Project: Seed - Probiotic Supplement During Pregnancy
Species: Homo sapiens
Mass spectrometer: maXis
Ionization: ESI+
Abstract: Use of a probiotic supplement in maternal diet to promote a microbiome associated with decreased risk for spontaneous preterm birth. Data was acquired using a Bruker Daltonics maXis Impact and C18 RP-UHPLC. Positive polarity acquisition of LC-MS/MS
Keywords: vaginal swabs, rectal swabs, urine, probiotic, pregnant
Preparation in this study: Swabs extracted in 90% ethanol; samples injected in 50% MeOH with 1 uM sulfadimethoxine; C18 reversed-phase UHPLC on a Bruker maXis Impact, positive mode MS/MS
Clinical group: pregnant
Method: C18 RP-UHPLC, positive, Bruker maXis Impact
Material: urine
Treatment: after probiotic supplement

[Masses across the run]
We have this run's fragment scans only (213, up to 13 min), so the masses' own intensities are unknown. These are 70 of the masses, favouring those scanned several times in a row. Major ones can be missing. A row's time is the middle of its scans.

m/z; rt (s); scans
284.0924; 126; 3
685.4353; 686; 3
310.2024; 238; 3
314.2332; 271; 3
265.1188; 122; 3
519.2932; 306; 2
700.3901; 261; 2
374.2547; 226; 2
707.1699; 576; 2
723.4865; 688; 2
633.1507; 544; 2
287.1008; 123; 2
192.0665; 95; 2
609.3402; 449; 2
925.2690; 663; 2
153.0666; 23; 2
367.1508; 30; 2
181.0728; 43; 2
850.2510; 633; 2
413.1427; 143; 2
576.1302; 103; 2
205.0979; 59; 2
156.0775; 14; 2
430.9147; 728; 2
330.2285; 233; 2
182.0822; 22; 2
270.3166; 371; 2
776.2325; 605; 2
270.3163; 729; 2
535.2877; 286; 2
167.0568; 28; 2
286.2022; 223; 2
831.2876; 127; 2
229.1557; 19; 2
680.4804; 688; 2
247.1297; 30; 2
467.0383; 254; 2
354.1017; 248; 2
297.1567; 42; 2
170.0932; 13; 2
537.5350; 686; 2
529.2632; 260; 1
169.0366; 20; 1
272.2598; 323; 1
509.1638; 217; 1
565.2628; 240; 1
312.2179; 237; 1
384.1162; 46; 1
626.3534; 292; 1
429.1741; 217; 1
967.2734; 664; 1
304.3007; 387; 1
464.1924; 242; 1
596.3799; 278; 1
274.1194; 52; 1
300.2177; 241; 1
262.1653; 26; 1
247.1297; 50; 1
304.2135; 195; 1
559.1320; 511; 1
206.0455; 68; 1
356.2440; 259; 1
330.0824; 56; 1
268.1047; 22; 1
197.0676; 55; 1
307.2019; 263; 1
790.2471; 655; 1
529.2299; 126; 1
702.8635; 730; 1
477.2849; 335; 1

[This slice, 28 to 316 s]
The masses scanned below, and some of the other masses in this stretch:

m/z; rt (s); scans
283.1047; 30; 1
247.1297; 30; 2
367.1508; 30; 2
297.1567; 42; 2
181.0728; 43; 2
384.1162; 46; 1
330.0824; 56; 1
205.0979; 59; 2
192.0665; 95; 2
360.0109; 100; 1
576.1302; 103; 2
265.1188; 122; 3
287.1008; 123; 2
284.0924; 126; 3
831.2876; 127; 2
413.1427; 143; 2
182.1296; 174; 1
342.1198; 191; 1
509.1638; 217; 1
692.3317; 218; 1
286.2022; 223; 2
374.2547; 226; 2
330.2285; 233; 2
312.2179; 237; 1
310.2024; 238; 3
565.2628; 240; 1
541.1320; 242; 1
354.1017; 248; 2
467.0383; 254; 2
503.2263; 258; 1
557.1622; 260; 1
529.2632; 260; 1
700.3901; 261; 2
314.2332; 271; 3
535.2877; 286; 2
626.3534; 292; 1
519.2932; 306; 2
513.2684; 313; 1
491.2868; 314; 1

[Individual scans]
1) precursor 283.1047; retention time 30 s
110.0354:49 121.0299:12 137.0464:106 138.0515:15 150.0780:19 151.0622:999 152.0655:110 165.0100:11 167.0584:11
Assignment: Ion formula C11H15N4O5+; adduct and structure open.
Peak assignments: 151.0622 C6H7N4O+; 137.0464 C5H5N4O+; 110.0354 C4H4N3O+

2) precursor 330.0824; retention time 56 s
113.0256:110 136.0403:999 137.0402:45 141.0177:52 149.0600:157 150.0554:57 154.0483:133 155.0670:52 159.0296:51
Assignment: Ion C13H16NO9+, likely [M+H]+ of C13H15NO9; structure open.
Peak assignments: 159.0296 C6H7O5+; 150.0554 C8H8NO2+; 149.0600 C9H9O2+; 136.0403 C7H6NO2+

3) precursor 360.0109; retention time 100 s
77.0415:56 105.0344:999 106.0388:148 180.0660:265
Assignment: Tentative composition C17H11ClNO4S+.
Peak assignments: 105.0344 C7H5O+

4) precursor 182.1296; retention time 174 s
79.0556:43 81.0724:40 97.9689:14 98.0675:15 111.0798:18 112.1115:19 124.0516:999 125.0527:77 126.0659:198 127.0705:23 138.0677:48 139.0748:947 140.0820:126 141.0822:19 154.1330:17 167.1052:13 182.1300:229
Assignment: Ion C9H16N3O+, likely [M+H]+ of C9H15N3O; structure open.
Peak assignments: 182.1300 C9H16N3O+ precursor; 140.0820 C6H10N3O+ (C3H6 lost); 139.0748 C6H9N3O+•; 138.0677 C6H8N3O+ (C3H8 lost); 126.0659 C5H8N3O+ (C4H8 lost); 124.0516 C5H6N3O+ (C4H10 lost); 79.0556 C6H7+

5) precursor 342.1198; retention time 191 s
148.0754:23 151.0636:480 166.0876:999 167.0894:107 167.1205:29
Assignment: Ion formula C15H20NO8+; adduct and structure open.
Peak assignments: 166.0876 C9H12NO2+; 151.0636 C8H9NO2+•

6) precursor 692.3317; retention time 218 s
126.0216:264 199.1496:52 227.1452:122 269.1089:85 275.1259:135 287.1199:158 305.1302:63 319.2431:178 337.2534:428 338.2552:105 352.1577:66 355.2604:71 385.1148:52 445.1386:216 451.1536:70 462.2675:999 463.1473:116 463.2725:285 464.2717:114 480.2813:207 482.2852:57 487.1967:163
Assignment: Ion C32H54NO13S+, likely [M+H]+ of C32H53NO13S; structure open.
Candidates for C32H53NO13S [M+H]+, with the chance of each: CC(CCC(=O)NCCS(=O)(=O)O)C1CCC2C3C(O)CC4CC(OC5OC(C(=O)O)C(O)C(O)C5O)CCC4(C)C3CC(O)C12C (in silico) 0.17; something else 0.83
Peak assignments: 464.2717 C22H42NO7S+; 463.1473 C19H27O13+; 462.2675 C29H36NO4+; 385.1148 C17H21O10+; 352.1577 C21H22NO4+; 337.2534 C24H33O+; 319.2431 C24H31+; 287.1199 C13H21NO4S+•; 227.1452 C16H19O+; 199.1496 C15H19+

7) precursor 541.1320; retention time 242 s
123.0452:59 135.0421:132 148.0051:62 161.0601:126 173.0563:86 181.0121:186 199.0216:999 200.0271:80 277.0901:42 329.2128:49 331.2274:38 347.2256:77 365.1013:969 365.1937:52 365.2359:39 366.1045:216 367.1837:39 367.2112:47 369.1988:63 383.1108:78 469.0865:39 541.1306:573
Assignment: Neutral losses: C6H8O6 to 365.1013. By mass alone: 173.0563 C6H9N2O4+, 123.0452 C7H7O2+. No formula scored well. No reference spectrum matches.

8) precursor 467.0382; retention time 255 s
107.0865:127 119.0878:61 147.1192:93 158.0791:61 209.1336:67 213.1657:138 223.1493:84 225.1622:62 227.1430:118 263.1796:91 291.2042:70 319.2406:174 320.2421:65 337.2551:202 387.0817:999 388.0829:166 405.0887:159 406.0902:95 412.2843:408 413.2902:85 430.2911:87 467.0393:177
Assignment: Neutral losses: SO3 to 387.0817. By mass alone: 107.0865 C8H11+. No formula scored well. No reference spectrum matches.

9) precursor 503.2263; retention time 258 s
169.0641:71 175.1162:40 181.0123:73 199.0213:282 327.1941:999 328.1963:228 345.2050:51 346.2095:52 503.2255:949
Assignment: Ion C25H36NaO9+, likely [M+Na]+ of C25H36O9; structure open.
Candidates for C25H36O9 [M+Na]+, with the chance of each: 11-Oxo-androsterone glucuronide, CC12CC(=O)C3C(CCC4CC(OC5OC(C(=O)O)C(O)C(O)C5O)CCC43C)C1CCC2=O 0.22; something else 0.78
Peak assignments: 503.2255 C25H36NaO9+ precursor; 345.2050 C19H30NaO4+; 327.1941 C19H28NaO3+; 181.0123 C6H6NaO5+; 169.0641 C10H10NaO+

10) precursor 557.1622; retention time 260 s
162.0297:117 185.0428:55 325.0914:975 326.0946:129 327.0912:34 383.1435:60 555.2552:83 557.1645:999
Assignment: [M+Na]+ of C26H30O12; a weak lead is COc1cc(OC2OCC3C(c4ccc5c(c4)OCO5)OCC23)ccc1OC1OC(CO)C(O)C(O)C1O or something close to it.
Peak assignments: 557.1645 C26H30NaO12+ precursor; 325.0914 C13H18NaO8+; 185.0428 C6H10NaO5+; 162.0297 C7H7NaO3+•

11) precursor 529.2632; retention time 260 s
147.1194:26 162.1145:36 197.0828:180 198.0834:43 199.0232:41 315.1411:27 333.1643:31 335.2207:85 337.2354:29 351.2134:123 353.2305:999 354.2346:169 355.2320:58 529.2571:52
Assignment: Ion C24H42NaO11+, likely [M+Na]+ of C24H42O11; structure open.
Peak assignments: 353.2305 C18H34NaO5+; 335.2207 C18H32NaO4+; 199.0232 C6H8NaO6+; 197.0828 C10H13O4+

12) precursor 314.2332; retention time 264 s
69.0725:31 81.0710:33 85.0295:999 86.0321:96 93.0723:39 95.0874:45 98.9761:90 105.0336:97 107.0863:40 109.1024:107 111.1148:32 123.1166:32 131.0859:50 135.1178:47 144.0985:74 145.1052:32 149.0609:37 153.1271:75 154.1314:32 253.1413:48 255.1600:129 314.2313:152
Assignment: Ion formula C17H32NO4+; adduct and structure open. Likely class: Fatty Acyls.
Peak assignments: 314.2313 C17H32NO4+ precursor; 255.1600 C14H23O4+ (C3H9N lost); 135.1178 C10H15+; 131.0859 C10H11+; 109.1024 C8H13+; 107.0863 C8H11+; 105.0336 C7H5O+; 85.0295 C4H5O2+

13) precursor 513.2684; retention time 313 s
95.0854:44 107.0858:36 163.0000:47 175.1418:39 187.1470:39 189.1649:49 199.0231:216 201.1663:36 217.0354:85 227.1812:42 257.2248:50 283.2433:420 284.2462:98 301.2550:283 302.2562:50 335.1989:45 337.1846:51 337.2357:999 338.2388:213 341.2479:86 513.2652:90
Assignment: Ion C24H42NaO10+, likely [M+Na]+ of C24H42O10; structure open. Likely class: Fatty Acyls.
Candidates for C24H42O10 [M+Na]+, with the chance of each: 12-O-Glucuronoside-13-hydroxyoctadec-9Z-enoate, CCCCCC(OC1OC(C(=O)O)C(O)C(O)C1O)C(O)CC=CCCCCCCCC(=O)O 0.08; 10-Hydroxy-octadec-12Z-enoate-9-glucuronide, CCCCCC=CCC(O)C(CCCCCCCC(=O)O)OC1OC(C(=O)O)C(O)C(O)C1O 0.07; 9-Hydroxy-10-O-glucuronoside-12Z-octadecenoate, CCCCCC=CCC(OC1OC(C(=O)O)C(O)C(O)C1O)C(O)CCCCCCCC(=O)O 0.07; 12-Hydroxy-13-O-glucuronoside-octadec-9Z-enoate, CCCCCC(O)C(CC=CCCCCCCCC(=O)O)OC1OC(C(=O)O)C(O)C(O)C1O 0.04; something else 0.74
Peak assignments: 513.2652 C24H42NaO10+ precursor; 337.2357 C18H34NaO4+; 301.2550 C21H33O+; 283.2433 C21H31+; 227.1812 C17H23+; 217.0354 C8H9O7+; 199.0231 C6H8NaO6+; 189.1649 C14H21+; 95.0854 C7H11+

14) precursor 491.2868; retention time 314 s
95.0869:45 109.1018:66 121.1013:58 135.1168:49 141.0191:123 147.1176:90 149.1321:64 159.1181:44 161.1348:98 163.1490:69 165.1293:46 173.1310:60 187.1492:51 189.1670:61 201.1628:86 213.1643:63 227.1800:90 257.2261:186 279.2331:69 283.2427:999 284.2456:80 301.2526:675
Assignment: Appears at about the same time as scan 13, and together they fit one molecule, C24H42O10, as [M+Na]+ there and [M+H]+ here. That would make the ion C24H43O10+.
Peak assignments: 283.2427 C21H31+; 279.2331 C18H31O2+; 227.1800 C17H23+; 213.1643 C16H21+; 187.1492 C14H19+; 165.1293 C11H17O+; 163.1490 C12H19+; 159.1181 C12H15+; 147.1176 C11H15+; 141.0191 C6H5O4+; 135.1168 C10H15+; 121.1013 C9H13+; 109.1018 C8H13+; 95.0869 C7H11+

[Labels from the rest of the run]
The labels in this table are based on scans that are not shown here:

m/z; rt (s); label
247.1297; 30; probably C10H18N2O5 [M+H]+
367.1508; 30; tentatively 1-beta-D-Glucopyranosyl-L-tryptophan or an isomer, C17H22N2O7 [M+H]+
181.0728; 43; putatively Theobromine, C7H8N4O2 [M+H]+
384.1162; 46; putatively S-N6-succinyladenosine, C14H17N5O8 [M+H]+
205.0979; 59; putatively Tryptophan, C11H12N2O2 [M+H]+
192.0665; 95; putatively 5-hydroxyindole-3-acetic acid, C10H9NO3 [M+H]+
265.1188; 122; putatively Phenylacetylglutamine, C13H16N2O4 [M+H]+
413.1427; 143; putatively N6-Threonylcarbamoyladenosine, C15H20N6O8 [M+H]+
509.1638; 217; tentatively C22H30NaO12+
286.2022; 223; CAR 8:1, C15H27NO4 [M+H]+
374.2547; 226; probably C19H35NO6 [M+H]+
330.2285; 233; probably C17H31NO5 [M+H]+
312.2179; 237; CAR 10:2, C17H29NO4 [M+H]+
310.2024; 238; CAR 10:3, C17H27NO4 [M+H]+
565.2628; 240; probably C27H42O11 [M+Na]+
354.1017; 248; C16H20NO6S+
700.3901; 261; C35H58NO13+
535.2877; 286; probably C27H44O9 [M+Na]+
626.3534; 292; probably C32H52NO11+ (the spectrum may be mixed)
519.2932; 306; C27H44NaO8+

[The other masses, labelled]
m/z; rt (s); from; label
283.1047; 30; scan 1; C11H15N4O5+
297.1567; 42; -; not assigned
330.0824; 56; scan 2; probably C13H15NO9 [M+H]+
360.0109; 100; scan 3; tentatively C17H11ClNO4S+
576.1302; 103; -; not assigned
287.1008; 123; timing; probably [M+Na]+ of the molecule that gives 265.1188 (putatively Phenylacetylglutamine)
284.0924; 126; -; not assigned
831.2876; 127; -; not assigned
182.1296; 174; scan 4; probably C9H15N3O [M+H]+
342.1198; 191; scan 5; C15H20NO8+
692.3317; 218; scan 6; probably C32H53NO13S [M+H]+
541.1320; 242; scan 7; not assigned
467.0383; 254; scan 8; not assigned
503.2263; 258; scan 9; probably C25H36O9 [M+Na]+
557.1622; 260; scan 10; tentatively COc1cc(OC2OCC3C(c4ccc5c(c4)OCO5)OCC23)ccc1OC1OC(CO)C(O)C(O)C1O or an isomer, C26H30O12 [M+Na]+
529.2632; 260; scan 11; probably C24H42O11 [M+Na]+
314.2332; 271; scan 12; C17H32NO4+
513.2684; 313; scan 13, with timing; probably [M+Na]+ of the molecule that gives 491.2868 (C24H42O10)
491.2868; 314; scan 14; probably C24H42O10 [M+H]+

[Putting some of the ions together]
- At 122 s, 2 masses probably come from one molecule, putatively Phenylacetylglutamine (C13H16N2O4): 265.1188 [M+H]+ and 287.1008 [M+Na]+.
- At 314 s, 2 masses probably come from one molecule, C24H42O10: 491.2868 [M+H]+ and 513.2684 [M+Na]+.